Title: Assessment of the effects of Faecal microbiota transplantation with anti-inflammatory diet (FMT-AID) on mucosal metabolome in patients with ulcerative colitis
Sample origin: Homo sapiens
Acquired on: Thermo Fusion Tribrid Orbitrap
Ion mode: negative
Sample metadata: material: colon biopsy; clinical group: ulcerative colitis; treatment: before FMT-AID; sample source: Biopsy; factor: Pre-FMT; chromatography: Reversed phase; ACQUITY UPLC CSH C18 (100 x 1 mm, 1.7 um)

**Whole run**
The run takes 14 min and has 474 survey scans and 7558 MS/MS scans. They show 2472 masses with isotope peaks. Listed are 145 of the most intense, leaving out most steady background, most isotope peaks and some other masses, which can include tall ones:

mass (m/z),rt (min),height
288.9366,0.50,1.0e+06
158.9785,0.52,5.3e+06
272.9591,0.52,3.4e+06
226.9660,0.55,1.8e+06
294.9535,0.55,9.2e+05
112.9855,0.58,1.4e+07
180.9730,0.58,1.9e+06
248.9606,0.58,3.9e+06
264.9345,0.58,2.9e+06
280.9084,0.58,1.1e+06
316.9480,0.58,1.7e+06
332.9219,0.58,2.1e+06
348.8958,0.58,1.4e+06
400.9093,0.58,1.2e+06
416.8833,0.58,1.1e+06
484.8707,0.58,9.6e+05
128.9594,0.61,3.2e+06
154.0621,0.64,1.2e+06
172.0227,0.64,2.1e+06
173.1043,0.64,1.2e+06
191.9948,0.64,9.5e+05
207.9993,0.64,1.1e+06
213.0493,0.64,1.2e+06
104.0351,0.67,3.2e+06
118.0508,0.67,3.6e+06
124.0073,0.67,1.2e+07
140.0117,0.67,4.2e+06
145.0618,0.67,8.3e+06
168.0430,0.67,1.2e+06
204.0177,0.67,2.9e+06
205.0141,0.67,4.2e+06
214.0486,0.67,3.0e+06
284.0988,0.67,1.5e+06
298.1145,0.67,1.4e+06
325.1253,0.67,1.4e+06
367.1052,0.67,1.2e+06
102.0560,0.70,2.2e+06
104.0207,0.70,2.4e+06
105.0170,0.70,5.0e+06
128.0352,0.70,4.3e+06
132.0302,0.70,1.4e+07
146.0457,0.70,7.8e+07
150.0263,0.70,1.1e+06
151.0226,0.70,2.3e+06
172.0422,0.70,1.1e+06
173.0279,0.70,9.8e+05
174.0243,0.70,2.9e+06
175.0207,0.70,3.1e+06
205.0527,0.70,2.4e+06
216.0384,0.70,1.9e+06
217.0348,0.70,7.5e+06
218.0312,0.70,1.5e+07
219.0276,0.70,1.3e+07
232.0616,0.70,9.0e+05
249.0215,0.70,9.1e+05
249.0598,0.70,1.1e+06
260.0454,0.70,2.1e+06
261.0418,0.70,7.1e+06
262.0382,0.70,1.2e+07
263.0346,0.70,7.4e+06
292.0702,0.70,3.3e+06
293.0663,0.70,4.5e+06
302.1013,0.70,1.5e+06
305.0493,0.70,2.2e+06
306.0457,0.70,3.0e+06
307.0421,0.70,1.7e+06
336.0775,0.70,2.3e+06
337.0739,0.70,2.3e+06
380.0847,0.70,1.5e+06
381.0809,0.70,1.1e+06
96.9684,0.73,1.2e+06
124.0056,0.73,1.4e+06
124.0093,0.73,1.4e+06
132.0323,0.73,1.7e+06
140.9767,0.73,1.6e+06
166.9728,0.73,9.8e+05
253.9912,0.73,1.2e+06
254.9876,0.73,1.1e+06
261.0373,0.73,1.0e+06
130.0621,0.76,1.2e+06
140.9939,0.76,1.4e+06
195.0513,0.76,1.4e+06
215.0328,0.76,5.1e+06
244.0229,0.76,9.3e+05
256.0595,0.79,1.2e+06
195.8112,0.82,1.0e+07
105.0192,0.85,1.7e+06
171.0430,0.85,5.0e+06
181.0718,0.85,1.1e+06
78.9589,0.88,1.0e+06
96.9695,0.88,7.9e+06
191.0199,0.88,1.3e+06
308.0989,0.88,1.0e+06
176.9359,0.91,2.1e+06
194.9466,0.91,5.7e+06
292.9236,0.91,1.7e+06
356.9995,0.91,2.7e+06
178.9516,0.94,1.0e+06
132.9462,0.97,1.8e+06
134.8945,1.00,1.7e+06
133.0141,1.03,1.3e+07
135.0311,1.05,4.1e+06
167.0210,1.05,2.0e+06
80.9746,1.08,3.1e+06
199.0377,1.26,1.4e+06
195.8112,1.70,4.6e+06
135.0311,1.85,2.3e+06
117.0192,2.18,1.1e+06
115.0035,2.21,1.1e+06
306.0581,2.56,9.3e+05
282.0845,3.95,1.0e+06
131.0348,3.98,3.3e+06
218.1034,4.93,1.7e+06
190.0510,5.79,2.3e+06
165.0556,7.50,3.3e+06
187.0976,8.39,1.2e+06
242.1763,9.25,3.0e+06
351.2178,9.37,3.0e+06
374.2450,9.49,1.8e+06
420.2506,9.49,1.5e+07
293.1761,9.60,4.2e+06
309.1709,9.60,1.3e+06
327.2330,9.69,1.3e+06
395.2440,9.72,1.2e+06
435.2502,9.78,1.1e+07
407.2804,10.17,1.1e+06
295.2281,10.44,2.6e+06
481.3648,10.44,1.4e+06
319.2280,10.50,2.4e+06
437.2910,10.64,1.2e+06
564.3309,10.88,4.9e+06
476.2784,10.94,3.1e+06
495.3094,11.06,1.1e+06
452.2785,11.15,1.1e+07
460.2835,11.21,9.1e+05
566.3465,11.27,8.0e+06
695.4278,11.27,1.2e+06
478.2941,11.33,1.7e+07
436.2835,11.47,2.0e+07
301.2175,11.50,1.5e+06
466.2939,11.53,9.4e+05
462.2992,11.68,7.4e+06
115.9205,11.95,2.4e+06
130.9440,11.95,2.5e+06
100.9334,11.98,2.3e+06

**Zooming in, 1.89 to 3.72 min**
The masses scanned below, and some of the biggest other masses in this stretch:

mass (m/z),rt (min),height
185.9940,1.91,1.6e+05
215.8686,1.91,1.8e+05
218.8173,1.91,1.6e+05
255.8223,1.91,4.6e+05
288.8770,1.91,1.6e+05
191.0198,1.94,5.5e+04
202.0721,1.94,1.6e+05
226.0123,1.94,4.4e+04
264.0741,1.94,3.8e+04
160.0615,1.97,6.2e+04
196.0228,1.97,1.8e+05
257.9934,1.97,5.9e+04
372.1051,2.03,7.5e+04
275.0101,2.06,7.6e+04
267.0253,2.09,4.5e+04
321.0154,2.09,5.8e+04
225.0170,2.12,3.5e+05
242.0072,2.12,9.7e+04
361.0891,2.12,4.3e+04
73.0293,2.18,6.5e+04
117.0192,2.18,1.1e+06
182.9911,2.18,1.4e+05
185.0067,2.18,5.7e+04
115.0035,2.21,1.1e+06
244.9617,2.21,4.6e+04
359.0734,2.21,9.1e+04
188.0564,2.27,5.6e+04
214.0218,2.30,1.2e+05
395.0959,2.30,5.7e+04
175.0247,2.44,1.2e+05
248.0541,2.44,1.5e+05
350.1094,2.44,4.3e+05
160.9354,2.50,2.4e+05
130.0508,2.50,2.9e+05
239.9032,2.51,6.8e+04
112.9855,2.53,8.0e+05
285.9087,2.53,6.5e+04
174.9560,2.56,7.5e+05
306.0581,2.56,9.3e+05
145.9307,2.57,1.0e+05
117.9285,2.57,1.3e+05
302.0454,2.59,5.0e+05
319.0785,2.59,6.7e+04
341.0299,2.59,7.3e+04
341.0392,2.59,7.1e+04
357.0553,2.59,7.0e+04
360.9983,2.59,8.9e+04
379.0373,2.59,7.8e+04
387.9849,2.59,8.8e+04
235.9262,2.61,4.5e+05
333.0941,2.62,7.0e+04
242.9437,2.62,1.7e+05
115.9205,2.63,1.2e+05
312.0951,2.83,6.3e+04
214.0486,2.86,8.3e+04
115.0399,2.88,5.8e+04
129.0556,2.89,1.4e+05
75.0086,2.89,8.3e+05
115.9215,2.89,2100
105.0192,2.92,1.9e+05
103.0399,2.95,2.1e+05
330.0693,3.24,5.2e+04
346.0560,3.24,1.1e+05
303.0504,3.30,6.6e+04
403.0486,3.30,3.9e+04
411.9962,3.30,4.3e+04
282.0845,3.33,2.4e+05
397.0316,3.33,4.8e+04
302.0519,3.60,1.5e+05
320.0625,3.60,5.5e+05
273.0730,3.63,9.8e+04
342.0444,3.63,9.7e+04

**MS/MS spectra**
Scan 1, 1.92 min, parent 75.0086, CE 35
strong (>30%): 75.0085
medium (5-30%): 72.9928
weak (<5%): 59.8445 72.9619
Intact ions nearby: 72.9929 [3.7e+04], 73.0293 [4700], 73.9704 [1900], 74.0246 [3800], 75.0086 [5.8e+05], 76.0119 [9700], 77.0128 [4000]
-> Ion formula C2H3O3-; adduct and structure open. A better scan would help confirm this.

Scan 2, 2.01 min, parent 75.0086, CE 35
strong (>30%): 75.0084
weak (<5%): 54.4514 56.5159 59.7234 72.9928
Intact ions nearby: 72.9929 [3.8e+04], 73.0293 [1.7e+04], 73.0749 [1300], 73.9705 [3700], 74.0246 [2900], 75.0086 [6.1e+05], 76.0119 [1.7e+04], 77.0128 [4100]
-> Ion formula C2H3O3-; adduct and structure open. A better scan would help confirm this.

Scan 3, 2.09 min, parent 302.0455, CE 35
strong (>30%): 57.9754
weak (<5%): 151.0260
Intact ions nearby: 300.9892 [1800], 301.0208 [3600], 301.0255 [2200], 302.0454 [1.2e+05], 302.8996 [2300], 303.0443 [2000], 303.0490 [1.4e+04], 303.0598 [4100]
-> Ranked ion formulas (unconfirmed): C10H12N3O6S- 0.89; C16H10F2NOS- 0.10. Top candidate: [M-H]- of C10H13N3O6S.

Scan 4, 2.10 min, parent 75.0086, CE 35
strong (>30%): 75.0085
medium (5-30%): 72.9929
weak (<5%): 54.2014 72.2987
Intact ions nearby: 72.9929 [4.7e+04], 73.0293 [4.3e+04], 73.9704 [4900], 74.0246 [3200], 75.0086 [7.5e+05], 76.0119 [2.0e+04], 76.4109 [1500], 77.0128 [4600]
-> Ion formula C2H3O3-; adduct and structure open. A better scan would help confirm this.

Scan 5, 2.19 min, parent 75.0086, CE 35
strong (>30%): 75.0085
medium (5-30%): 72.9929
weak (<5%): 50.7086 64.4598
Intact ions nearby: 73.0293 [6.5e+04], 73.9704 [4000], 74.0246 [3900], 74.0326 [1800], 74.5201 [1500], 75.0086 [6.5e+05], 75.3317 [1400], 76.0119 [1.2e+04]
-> Ion formula C2H3O3-; adduct and structure open. A better scan would help confirm this.

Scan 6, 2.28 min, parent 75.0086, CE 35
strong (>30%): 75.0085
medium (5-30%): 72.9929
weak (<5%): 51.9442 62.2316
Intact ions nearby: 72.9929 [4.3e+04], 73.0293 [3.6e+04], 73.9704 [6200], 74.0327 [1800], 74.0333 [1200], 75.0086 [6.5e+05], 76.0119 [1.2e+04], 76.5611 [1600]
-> Ion formula C2H3O3-; adduct and structure open. A better scan would help confirm this.

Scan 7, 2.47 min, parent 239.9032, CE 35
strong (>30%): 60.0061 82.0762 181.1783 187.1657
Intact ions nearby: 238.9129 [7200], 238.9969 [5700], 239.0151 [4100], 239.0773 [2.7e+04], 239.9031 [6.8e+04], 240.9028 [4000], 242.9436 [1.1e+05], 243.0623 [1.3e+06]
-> Likely inorganic or metal-containing ion. A better scan would help confirm this. Confidence 0.78.

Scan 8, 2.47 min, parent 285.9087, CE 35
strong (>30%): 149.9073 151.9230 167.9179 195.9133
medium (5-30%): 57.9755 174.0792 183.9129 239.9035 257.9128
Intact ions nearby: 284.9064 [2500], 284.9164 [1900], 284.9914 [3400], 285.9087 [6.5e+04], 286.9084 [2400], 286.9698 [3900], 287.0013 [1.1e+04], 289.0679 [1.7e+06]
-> Likely inorganic or metal-containing ion. Confidence 0.80.

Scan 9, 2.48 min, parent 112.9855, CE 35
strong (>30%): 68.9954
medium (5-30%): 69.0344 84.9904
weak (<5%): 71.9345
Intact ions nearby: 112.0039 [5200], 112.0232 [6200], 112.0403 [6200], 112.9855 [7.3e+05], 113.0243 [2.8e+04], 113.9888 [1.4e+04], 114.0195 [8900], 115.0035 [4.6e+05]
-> Neutral losses: CO to 84.9904, CO2 to 68.9954. Assigned product ions: 84.9904 CF3O-, 68.9954 CF3-. Likely Trifluoroacetic acid, O=C(O)C(F)(F)F (C2HF3O2, [M-H]-). Confidence 0.81. Likely class: Carboxylic acids and derivatives.
Ranked candidates for C2HF3O2 [M-H]-:
Trifluoroacetic acid, O=C(O)C(F)(F)F: 81%
other: 19%

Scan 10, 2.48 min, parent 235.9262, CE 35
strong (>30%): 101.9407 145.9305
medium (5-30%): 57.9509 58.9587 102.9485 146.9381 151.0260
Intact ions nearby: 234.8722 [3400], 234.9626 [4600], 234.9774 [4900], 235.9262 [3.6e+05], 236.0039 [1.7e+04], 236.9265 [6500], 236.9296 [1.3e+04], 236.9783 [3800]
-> Likely inorganic or metal-containing ion. Confidence 0.80.

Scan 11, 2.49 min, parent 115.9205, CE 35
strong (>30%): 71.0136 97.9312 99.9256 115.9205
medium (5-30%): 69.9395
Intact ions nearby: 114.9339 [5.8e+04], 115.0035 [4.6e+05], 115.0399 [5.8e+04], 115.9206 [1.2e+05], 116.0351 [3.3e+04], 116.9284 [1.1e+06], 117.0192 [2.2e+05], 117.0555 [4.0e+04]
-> Likely inorganic or metal-containing ion. Confidence 0.80.

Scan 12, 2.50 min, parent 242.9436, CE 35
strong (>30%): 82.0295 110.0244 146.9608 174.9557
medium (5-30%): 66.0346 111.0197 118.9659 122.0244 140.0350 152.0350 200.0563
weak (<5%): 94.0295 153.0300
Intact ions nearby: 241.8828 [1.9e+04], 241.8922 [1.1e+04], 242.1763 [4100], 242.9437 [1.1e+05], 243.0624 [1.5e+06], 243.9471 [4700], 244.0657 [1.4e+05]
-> Not annotated. The spectrum may be mixed.

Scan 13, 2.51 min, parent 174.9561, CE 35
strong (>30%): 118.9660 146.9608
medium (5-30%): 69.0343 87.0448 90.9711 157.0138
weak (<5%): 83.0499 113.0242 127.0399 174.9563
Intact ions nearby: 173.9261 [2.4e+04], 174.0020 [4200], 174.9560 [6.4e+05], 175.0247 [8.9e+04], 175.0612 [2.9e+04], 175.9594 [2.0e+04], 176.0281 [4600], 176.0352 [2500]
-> Likely calcium adduct ion: CaC3H3O6-. Confidence 0.89.

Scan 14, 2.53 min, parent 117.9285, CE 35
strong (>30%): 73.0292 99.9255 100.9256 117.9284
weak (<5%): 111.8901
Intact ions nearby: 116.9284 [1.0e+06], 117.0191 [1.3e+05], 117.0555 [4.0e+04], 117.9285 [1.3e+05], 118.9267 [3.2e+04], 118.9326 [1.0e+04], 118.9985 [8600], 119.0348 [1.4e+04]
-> Likely inorganic or metal-containing ion. Confidence 0.80.

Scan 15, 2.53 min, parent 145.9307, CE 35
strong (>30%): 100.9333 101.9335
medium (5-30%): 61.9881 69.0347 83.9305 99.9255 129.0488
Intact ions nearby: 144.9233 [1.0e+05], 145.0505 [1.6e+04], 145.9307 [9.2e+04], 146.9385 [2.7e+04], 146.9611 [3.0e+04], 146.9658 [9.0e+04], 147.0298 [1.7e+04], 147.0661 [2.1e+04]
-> Likely inorganic or metal-containing ion. Confidence 0.80.

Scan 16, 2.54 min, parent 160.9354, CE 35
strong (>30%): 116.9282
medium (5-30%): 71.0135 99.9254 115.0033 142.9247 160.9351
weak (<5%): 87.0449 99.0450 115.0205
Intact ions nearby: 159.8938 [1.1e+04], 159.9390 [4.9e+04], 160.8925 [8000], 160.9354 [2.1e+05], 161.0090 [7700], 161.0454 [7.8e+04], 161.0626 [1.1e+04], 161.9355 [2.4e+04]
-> Likely iron adduct ion: FeCH3N3OS-. Confidence 0.95.

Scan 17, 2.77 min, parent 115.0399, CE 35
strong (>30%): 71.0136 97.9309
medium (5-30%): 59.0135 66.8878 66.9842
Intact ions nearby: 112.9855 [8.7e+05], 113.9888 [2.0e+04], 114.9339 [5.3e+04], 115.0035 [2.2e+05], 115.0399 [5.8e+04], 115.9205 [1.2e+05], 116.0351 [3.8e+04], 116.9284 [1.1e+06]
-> Fragments: 71.0136 C3H3O2-, 59.0135 C2H3O2-. Tentative composition C5H7O3-. The spectrum may be mixed.

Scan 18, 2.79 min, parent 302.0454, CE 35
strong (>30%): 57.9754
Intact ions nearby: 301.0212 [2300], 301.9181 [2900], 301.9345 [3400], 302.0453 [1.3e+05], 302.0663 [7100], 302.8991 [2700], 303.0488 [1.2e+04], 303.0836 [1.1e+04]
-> Tentative composition C10H12N3O6S-. Confidence 0.67.

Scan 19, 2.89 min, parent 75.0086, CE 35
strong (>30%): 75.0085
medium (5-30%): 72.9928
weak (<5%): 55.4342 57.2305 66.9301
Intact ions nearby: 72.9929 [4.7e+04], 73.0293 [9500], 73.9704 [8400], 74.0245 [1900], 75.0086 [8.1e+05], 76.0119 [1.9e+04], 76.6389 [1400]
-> Ion formula C2H3O3-; adduct and structure open. A better scan would help confirm this.

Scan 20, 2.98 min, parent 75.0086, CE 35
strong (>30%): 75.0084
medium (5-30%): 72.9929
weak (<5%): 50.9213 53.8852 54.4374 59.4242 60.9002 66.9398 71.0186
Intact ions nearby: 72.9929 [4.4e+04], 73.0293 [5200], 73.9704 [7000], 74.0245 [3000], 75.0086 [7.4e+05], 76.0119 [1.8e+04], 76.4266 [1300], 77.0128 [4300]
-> Tentative composition C2H3O3-. May be an in-source fragment.

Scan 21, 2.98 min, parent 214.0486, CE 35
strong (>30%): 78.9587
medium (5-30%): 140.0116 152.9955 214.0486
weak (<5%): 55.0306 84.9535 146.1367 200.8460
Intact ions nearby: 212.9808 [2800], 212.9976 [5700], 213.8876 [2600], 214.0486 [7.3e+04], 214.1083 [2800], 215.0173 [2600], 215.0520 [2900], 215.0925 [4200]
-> Peaks explained: 152.9955 C3H6O5P-, 140.0116 C2H7NO4P-, 78.9587 O3P-. Ion formula C5H13NO6P-; adduct and structure open. Confidence 1.00. Likely class: Glycerophospholipids.

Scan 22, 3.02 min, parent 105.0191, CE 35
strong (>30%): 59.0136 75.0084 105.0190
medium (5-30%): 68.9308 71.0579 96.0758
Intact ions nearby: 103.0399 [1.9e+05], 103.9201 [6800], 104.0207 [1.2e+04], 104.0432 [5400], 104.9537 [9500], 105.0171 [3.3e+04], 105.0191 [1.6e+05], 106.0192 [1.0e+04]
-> Peaks explained: 75.0084 C2H3O3-, 59.0136 C2H3O2-. Ion formula C3H5O4-; adduct and structure open. Confidence 0.92.

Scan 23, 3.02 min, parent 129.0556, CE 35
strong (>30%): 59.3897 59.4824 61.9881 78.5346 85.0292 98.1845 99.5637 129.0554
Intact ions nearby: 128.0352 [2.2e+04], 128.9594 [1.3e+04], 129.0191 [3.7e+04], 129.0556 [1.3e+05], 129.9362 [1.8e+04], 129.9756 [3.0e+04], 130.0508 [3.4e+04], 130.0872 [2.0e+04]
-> Tentative composition C6H9O3-. A better scan would help confirm this. Some main peaks are unassigned, so the spectrum may be mixed.

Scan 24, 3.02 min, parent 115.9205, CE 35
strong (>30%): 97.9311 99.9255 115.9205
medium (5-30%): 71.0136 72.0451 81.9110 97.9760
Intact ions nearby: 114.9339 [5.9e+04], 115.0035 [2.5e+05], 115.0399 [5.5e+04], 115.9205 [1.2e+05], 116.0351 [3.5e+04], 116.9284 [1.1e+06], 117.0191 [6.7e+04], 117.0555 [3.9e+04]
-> Likely inorganic or metal-containing ion. Confidence 0.80.

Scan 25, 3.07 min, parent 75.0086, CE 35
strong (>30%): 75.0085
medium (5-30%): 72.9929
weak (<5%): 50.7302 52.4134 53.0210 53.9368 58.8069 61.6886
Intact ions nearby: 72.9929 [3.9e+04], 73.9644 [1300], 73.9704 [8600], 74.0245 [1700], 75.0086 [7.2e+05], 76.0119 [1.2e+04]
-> Tentative composition C2H3O3-.

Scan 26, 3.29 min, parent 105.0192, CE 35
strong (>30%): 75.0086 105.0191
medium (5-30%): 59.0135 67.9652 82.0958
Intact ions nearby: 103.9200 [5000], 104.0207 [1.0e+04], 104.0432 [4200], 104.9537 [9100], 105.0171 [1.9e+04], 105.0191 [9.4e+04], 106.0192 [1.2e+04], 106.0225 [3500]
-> Peaks explained: 75.0086 C2H3O3-, 59.0135 C2H3O2-. Ion formula C3H5O4-; adduct and structure open. Confidence 0.92.

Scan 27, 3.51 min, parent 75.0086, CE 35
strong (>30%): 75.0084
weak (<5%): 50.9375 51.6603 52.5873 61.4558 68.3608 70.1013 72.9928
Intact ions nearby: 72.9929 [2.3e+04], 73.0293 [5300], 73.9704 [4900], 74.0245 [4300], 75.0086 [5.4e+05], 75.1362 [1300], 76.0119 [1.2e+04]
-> Tentative composition C2H3O3-. May be an in-source fragment.

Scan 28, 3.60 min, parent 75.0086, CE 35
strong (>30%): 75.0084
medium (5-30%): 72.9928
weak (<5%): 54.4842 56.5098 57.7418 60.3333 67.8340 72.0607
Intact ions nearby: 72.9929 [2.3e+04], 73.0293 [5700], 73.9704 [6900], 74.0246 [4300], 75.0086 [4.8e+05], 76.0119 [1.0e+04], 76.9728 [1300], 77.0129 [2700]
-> Ion formula C2H3O3-; adduct and structure open. A better scan would help confirm this.

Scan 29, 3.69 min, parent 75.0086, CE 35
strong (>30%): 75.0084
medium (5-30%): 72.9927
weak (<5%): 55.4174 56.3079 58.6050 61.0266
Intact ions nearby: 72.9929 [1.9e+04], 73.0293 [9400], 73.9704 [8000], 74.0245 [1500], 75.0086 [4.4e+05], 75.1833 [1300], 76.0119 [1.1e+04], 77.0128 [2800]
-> Ion formula C2H3O3-; adduct and structure open. A better scan would help confirm this.

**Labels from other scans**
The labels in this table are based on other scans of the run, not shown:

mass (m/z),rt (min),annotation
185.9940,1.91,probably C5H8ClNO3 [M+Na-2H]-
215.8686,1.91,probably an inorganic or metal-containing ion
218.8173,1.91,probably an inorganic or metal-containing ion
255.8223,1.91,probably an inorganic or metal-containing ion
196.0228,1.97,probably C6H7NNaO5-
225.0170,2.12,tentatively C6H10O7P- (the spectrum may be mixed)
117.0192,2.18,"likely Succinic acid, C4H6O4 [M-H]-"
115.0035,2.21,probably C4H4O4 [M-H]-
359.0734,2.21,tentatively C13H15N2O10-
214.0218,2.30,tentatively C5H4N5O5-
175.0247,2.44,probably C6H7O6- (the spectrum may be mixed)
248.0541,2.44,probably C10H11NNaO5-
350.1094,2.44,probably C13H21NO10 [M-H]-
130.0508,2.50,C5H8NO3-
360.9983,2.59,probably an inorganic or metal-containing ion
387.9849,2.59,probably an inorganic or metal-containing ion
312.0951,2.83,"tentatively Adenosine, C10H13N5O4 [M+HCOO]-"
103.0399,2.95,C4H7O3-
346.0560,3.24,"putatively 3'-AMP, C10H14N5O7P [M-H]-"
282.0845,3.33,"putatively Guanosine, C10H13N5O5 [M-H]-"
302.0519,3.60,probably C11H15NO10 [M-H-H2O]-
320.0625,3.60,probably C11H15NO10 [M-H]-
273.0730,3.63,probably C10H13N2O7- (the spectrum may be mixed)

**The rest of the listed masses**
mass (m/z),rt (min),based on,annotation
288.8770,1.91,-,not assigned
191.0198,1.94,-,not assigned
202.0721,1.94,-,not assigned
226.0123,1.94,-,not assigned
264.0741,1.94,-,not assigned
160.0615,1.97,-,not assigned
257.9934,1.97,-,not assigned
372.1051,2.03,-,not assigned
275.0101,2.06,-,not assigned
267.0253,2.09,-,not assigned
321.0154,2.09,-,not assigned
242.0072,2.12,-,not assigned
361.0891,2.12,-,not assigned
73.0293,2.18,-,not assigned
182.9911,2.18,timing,probably [M-H+HCOONa]- of the molecule that gives 115.0035 (C4H4O4)
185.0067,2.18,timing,probably [M-H+HCOONa]- of the molecule that gives 117.0192 (likely Succinic acid)
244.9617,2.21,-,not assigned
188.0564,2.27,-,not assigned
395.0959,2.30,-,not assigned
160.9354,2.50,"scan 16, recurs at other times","probably an iron adduct ion (perhaps background, or a peak's tail)"
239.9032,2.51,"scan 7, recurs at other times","probably an inorganic or metal-containing ion (perhaps background, or a peak's tail)"
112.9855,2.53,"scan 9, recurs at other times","likely Trifluoroacetic acid, C2HF3O2 [M-H]-, usually a lab contaminant (perhaps background, or a peak's tail)"
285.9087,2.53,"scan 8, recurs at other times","probably an inorganic or metal-containing ion (perhaps background, or a peak's tail)"
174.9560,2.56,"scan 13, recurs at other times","probably a calcium adduct ion (perhaps background, or a peak's tail)"
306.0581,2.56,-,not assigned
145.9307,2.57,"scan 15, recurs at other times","probably an inorganic or metal-containing ion (perhaps background, or a peak's tail)"
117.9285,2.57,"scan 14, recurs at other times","probably an inorganic or metal-containing ion (perhaps background, or a peak's tail)"
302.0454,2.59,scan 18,tentatively C10H12N3O6S-
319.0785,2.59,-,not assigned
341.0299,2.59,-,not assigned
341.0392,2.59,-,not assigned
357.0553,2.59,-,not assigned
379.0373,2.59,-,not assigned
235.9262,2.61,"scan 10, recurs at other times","probably an inorganic or metal-containing ion (perhaps background, or a peak's tail)"
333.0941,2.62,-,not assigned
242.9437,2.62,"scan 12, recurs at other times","not assigned (perhaps background, or a peak's tail)"
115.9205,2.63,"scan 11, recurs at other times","probably an inorganic or metal-containing ion (perhaps background, or a peak's tail)"
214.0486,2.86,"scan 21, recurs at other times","C5H13NO6P- (perhaps background, or a peak's tail)"
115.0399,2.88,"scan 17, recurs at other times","tentatively C5H7O3- (the spectrum may be mixed) (perhaps background, or a peak's tail)"
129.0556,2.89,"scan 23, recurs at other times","tentatively C6H9O3- (the spectrum may be mixed) (perhaps background, or a peak's tail)"
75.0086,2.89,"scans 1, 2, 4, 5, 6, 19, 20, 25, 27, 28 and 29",probably C2H3O3-
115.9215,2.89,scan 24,probably an inorganic or metal-containing ion
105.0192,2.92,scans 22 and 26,C3H5O4-
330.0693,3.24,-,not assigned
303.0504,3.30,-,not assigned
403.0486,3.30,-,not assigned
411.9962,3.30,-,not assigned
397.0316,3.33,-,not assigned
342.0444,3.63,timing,probably [M+Na-2H]- of the molecule that gives 320.0625 (C11H15NO10)

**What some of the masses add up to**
- At 2.18 min, 2 masses probably come from one molecule, likely Succinic acid (C4H6O4): 117.0192 [M-H]- and 185.0067 [M-H+HCOONa]-.
- At 2.21 min, 2 masses probably come from one molecule, C4H4O4: 115.0035 [M-H]- and 182.9911 [M-H+HCOONa]-.
- At 3.60 min, 2 masses probably come from one molecule, C11H15NO10: 320.0625 [M-H]- and 342.0444 [M+Na-2H]-.